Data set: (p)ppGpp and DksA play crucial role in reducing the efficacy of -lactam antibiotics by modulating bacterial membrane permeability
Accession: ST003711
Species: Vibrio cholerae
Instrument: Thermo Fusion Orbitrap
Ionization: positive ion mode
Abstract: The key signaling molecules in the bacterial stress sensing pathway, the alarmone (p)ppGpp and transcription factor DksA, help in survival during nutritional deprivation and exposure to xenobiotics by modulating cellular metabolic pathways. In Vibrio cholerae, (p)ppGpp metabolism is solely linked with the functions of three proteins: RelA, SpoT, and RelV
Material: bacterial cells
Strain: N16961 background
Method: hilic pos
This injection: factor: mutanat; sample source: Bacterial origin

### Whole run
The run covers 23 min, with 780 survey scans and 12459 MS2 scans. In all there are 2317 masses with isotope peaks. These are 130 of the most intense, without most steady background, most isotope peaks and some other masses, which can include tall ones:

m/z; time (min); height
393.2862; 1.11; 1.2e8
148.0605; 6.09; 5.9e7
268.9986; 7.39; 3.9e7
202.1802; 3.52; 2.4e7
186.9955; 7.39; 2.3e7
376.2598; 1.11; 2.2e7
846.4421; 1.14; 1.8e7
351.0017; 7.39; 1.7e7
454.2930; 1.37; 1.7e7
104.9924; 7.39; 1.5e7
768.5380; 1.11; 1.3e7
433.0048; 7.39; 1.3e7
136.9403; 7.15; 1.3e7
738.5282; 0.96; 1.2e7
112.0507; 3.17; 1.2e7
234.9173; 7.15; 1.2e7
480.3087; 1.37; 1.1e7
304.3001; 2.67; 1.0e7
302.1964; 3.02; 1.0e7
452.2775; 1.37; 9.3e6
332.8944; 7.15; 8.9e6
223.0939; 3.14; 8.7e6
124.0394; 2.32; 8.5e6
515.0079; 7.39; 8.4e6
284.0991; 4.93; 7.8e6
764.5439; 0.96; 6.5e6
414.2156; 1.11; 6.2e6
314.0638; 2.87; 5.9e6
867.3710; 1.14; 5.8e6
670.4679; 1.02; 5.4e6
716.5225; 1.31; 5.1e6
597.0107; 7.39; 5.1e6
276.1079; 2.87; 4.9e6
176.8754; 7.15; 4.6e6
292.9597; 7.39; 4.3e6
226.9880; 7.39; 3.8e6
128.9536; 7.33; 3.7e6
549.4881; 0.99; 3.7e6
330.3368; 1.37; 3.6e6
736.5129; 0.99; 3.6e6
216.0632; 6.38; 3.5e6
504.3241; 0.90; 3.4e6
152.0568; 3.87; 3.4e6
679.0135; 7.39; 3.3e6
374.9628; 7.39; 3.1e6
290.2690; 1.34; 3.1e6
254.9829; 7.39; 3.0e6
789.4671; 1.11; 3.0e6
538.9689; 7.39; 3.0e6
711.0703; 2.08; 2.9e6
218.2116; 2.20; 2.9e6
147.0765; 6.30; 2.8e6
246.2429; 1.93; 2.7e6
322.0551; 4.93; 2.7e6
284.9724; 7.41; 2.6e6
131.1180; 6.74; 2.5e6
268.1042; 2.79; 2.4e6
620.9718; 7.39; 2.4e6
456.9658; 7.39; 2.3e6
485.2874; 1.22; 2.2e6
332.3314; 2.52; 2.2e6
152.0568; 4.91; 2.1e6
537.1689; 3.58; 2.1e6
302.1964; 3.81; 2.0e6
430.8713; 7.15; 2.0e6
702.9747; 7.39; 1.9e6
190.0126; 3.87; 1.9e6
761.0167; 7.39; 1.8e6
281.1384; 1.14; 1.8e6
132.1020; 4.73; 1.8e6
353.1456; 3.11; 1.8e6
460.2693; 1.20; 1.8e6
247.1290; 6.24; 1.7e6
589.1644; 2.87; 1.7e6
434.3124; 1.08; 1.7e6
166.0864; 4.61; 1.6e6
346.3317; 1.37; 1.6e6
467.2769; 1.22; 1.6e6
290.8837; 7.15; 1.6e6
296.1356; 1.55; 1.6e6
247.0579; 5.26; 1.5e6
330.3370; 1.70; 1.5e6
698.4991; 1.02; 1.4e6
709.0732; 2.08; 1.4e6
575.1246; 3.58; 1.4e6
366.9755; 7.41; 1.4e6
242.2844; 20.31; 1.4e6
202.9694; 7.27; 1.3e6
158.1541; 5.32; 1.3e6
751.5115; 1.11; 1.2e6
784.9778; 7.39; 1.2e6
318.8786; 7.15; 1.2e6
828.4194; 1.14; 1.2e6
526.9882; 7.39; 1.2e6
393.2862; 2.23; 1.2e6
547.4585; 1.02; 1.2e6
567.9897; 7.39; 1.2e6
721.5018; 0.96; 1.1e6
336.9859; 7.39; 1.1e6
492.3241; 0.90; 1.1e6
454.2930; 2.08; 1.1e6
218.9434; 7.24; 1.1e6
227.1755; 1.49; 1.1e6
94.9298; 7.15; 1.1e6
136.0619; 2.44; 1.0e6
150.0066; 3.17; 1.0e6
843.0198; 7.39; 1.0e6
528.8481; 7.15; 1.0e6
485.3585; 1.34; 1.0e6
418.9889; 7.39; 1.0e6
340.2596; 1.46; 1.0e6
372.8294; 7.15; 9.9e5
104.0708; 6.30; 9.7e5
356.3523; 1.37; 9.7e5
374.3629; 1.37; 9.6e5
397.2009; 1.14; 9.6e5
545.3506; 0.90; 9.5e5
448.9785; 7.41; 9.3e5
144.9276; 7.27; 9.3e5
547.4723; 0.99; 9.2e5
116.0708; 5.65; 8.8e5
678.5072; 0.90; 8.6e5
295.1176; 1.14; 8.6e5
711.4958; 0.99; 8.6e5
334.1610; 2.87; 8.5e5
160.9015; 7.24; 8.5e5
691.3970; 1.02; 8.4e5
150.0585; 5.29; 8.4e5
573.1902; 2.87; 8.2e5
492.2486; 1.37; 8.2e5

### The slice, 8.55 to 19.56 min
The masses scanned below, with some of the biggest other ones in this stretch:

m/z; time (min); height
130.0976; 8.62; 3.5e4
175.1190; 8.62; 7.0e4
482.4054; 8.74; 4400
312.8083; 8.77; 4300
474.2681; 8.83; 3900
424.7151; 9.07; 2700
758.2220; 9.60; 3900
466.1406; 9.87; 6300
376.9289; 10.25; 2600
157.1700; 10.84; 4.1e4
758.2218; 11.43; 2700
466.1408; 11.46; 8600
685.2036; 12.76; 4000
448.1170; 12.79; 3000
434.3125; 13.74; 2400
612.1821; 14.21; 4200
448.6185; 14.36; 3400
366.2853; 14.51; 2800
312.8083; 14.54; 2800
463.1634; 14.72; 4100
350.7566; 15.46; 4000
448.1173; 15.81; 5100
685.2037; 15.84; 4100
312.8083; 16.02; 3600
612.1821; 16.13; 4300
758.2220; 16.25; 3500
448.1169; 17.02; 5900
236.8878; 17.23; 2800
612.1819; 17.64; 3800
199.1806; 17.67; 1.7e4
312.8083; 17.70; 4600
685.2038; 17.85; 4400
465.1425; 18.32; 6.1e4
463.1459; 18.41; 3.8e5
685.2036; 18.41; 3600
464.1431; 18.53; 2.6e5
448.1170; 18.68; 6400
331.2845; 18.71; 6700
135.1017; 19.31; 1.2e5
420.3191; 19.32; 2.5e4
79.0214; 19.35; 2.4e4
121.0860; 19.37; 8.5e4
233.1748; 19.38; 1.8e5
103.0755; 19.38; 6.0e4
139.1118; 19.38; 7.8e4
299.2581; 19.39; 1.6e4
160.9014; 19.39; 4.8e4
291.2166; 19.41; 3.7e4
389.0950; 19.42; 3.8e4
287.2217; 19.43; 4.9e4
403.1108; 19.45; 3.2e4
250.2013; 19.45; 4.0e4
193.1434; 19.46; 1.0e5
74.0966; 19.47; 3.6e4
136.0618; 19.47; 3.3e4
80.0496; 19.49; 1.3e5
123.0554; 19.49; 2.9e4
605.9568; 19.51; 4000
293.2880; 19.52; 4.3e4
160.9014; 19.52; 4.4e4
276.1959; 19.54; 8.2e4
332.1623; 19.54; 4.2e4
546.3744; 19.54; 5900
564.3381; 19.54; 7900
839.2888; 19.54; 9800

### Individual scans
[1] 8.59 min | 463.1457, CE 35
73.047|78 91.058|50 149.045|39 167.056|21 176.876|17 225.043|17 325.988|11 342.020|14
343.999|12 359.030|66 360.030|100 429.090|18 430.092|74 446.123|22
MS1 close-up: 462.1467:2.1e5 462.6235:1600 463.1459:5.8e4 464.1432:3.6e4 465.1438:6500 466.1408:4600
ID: Likely siloxane background ion.

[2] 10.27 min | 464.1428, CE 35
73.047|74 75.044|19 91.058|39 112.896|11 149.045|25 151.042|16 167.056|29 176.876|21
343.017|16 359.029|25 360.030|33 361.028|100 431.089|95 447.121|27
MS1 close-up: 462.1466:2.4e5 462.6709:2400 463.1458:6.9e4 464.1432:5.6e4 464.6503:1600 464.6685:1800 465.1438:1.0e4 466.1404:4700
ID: Unknown.

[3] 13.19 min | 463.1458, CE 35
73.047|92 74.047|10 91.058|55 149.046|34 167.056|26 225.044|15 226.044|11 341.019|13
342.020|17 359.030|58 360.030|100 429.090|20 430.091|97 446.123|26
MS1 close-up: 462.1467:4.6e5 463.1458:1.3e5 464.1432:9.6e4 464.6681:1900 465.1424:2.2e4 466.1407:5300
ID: Likely siloxane background ion.

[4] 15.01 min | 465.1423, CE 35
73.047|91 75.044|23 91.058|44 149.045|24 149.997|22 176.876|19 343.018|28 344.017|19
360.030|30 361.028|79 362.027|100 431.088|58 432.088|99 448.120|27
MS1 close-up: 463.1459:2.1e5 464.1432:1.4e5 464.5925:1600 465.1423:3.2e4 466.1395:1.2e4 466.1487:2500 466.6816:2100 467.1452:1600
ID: Likely metal adduct ion.

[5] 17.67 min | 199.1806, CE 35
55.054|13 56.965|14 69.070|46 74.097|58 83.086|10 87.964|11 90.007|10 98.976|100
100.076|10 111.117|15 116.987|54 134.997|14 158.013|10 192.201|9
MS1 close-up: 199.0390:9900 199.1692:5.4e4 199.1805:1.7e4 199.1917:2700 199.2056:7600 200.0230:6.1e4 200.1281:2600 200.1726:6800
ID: Tentative composition C11H23N2O+. Some main peaks are unassigned, so the spectrum may be mixed. The spectrum may be mixed.

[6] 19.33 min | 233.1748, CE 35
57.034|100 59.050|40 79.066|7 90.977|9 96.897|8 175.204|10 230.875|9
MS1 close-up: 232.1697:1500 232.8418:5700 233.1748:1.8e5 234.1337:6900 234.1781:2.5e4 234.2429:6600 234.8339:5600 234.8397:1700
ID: Tentative composition C12H25O4+.
Annotated peaks:
57.034: C3H5O+
59.050: C3H7O+
Candidates, with the chance of each:
CC(O)COC(C)COCC(C)OCC(C)O as [M+H-H2O]+ 4%
Tetrapropylene glycol, CC(O)COC(C)COC(C)COC(C)CO as [M+H-H2O]+ 4%
CC=COCC(C)OCC(C)OCC(C)O as [M+H]+ 3%
none of these 89%

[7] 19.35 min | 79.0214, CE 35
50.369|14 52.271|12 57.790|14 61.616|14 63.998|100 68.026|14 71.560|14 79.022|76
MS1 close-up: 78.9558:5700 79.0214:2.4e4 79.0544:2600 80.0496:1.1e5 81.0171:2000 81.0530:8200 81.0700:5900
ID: The ion is C2H7OS+.
Candidates for C2H6OS [M+H]+, with the chance of each:
Dimethyl sulfoxide, C[S+](C)[O-] 11%
2-Mercaptoethanol, OCCS 6%
none of these 83%

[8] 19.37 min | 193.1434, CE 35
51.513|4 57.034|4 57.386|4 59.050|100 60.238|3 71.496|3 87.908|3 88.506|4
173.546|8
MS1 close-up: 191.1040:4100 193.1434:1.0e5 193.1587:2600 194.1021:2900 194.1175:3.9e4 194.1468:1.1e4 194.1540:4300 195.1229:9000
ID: Tentative composition C9H21O4+.
Annotated peaks:
59.050: C3H7O+

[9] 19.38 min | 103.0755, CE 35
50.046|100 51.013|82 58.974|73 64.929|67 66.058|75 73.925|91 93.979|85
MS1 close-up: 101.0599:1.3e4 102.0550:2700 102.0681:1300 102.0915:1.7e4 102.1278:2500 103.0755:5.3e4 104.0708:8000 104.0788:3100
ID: Tentative composition C5H11O2+. May be an in-source fragment. Some main peaks are unassigned, so the spectrum may be mixed.

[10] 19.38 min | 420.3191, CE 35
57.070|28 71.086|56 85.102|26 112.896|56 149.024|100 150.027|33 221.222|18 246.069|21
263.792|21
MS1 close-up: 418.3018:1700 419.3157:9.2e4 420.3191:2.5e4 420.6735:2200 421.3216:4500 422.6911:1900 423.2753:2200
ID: [M+H]+ of C26H42O4; a weak lead is Diisononyl phthalate, CC(C)CCCCCCOC(=O)c1ccccc1C(=O)OCCCCCCC(C)C or something close to it. Likely class: Benzene and substituted derivatives. The selected precursor is its M+1 isotope peak.

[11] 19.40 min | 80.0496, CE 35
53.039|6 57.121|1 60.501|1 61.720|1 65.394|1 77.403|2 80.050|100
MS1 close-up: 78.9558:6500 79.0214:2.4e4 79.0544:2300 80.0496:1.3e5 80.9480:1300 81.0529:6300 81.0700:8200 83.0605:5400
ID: The ion is C5H6N+. A better scan would help confirm this.

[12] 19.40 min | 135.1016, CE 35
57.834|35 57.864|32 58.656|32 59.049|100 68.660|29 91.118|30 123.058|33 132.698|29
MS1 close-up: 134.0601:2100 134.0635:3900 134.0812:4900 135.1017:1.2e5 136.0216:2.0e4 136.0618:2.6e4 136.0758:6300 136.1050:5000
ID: C6H15O3+; most likely C6H14O3 as [M+H]+. No structure assigned. Some main peaks are unassigned, so the spectrum may be mixed.

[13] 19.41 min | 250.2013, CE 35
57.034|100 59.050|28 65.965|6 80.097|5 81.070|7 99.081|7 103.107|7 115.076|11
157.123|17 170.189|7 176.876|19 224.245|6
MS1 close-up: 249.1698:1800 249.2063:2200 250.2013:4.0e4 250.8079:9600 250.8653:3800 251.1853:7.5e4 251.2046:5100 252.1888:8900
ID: Tentative composition C12H28NO4+.
Annotated peaks:
57.034: C3H5O+
59.050: C3H7O+
81.070: C6H9+
99.081: C6H11O+
115.076: C6H11O2+
157.123: C9H17O2+
Candidates for C12H24O4 [M+NH4]+, with the chance of each:
C=CCOCC(C)OCC(C)OCC(C)O 31%
2-[2-(2-prop-2-enoxypropoxy)propoxy]propan-1-ol, C=CCOC(C)COC(C)COC(C)CO 5%
none of these 64%

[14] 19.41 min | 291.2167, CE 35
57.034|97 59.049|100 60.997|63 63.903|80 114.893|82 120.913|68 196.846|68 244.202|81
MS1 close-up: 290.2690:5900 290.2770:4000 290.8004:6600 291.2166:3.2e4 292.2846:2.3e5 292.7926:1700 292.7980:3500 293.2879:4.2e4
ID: Tentative composition C15H31O5+. Some main peaks are unassigned, so the spectrum may be mixed.

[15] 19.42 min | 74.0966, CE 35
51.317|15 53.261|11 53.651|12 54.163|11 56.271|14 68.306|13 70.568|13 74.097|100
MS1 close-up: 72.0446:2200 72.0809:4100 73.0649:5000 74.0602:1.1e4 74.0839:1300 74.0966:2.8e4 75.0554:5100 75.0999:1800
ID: Tentative composition C4H12N+. A better scan would help confirm this.

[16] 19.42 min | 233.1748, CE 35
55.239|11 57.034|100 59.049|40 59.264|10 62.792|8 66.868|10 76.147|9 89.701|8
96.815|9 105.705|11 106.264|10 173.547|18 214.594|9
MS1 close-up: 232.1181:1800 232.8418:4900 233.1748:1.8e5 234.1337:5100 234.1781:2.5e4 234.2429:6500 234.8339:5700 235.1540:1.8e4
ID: The ion is C12H25O4+.
Annotated peaks:
57.034: C3H5O+
59.049: C3H7O+

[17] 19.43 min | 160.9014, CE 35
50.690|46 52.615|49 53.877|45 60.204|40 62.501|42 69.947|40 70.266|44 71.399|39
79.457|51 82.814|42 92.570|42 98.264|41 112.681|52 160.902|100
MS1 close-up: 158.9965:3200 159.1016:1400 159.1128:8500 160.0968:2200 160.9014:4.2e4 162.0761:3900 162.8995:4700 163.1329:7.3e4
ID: Likely inorganic or metal-containing ion. A better scan would help confirm this.

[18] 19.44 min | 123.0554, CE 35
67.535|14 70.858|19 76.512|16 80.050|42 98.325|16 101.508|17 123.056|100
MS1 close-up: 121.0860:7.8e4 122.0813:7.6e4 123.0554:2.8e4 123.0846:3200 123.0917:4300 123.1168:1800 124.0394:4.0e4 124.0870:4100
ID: The ion is C6H7N2O+. A better scan would help confirm this.

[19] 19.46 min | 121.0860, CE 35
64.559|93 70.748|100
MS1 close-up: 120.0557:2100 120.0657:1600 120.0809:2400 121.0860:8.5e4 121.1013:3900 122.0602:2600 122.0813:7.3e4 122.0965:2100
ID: Tentative composition C5H13O3+. A better scan would help confirm this.

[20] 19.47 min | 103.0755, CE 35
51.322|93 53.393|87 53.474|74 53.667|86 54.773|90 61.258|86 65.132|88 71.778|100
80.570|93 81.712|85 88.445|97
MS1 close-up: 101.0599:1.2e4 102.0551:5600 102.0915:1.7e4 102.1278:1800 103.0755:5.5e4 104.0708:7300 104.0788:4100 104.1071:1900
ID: The ion is C5H11O2+. A better scan would help confirm this. Some main peaks are unassigned, so the spectrum may be mixed.

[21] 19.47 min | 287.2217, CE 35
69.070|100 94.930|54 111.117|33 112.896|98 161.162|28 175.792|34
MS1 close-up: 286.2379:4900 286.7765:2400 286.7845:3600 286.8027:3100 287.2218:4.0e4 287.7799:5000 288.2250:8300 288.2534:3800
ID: Likely 2,2,4-Trimethyl-1,3-pentadienol diisobutyrate, CC(C)C(=O)OCC(C)(C)C(OC(=O)C(C)C)C(C)C (C16H30O4, [M+H]+). Some main peaks are unassigned, so the spectrum may be mixed.

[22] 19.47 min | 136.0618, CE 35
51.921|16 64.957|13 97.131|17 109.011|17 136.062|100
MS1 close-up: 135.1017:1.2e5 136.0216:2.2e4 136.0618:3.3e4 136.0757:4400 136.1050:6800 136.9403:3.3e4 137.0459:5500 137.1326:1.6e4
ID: Tentative composition C5H6N5+. The spectrum may be mixed.

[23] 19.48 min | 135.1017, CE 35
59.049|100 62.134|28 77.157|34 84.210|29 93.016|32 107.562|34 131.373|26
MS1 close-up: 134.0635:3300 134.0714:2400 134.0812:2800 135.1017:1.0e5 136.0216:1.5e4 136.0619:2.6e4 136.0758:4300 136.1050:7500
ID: The ion is C6H15O3+. A better scan would help confirm this. Some main peaks are unassigned, so the spectrum may be mixed.

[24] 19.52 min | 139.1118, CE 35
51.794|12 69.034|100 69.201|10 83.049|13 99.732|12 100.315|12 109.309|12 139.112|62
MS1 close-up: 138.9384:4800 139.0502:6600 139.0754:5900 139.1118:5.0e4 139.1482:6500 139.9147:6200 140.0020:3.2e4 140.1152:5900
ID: [M+H]+ of C9H14O; a weak lead is Isophorone, CC1=CC(=O)CC(C)(C)C1 or something close to it.
Annotated peaks:
69.034: C4H5O+ (C5H10 lost)
83.049: C5H7O+ (C4H8 lost)
139.112: C9H15O+ precursor
Candidates for C9H14O [M+H]+, with the chance of each:
Isophorone, CC1=CC(=O)CC(C)(C)C1 24%
2-pentylfuran, CCCCCc1ccco1 6%
CC#CC(=O)CC(C)CC (in silico) 3%
none of these 67%

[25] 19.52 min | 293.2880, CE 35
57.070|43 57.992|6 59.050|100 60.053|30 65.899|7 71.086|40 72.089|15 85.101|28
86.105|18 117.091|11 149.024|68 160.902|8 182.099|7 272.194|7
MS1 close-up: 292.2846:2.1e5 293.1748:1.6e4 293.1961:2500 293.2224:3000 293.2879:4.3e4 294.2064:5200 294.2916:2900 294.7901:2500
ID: C16H38NO3+; most likely C16H34O3 as [M+NH4]+. No structure assigned. The selected precursor is its M+1 isotope peak.

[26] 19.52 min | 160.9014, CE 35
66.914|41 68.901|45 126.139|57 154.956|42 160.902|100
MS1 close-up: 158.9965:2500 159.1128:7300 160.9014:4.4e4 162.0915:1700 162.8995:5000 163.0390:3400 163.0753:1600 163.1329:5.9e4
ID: Likely inorganic or metal-containing ion.

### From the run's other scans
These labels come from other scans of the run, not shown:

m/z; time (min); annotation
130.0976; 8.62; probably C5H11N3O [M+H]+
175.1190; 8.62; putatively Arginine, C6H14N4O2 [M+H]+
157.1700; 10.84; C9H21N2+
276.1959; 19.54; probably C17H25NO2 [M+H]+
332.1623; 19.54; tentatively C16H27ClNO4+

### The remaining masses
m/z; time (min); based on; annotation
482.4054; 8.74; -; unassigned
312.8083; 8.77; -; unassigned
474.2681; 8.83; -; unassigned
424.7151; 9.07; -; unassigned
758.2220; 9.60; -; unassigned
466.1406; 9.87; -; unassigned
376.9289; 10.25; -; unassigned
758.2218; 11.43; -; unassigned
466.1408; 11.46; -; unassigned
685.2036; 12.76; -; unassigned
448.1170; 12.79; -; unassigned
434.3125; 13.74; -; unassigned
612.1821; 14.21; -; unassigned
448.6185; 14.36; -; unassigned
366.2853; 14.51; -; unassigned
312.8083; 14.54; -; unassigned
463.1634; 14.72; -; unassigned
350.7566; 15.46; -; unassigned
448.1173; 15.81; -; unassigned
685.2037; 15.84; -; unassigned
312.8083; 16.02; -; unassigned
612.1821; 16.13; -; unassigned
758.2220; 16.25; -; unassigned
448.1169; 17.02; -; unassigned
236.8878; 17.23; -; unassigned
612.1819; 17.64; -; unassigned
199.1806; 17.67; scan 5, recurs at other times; tentatively C11H23N2O+ (the spectrum may be mixed) (perhaps background, or a peak's tail)
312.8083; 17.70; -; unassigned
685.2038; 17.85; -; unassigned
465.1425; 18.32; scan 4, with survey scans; probably an isotope peak of 462.1469
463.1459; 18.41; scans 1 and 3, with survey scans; probably an isotope peak of 462.1469
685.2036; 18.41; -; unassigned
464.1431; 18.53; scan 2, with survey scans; probably an isotope peak of 462.1469
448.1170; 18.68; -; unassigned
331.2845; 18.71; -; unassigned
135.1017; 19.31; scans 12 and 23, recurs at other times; probably C6H14O3 [M+H]+ (the spectrum may be mixed) (perhaps background, or a peak's tail)
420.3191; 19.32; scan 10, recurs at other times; perhaps an isotope peak of C26H43O4+ (perhaps background, or a peak's tail)
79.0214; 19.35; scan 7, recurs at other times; C2H7OS+ (perhaps background, or a peak's tail)
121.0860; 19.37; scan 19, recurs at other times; tentatively C5H13O3+ (perhaps background, or a peak's tail)
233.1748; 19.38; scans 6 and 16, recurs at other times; tentatively C12H25O4+ (perhaps background, or a peak's tail)
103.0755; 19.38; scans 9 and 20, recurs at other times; tentatively C5H11O2+ (the spectrum may be mixed) (perhaps background, or a peak's tail)
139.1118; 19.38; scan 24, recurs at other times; tentatively Isophorone or an isomer, C9H14O [M+H]+ (perhaps background, or a peak's tail)
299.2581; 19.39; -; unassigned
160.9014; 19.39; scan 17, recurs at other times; probably an inorganic or metal-containing ion (perhaps background, or a peak's tail)
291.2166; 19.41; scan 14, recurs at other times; tentatively C15H31O5+ (the spectrum may be mixed) (perhaps background, or a peak's tail)
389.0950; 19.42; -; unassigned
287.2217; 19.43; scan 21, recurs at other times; likely 2,2,4-Trimethyl-1,3-pentadienol diisobutyrate, C16H30O4 [M+H]+ (the spectrum may be mixed), usually a lab contaminant (perhaps background, or a peak's tail)
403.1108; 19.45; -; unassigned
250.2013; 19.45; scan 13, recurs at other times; tentatively C12H28NO4+ (perhaps background, or a peak's tail)
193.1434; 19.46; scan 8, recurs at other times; tentatively C9H21O4+ (perhaps background, or a peak's tail)
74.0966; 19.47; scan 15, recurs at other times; tentatively C4H12N+ (perhaps background, or a peak's tail)
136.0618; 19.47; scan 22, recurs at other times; tentatively C5H6N5+ (the spectrum may be mixed) (perhaps background, or a peak's tail)
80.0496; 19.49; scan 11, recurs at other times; probably C5H6N+ (perhaps background, or a peak's tail)
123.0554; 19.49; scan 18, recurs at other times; probably C6H7N2O+ (perhaps background, or a peak's tail)
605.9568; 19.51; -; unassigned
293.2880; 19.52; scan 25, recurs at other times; perhaps an isotope peak of C16H38NO3+ (perhaps background, or a peak's tail)
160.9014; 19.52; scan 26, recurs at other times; probably an inorganic or metal-containing ion (perhaps background, or a peak's tail)
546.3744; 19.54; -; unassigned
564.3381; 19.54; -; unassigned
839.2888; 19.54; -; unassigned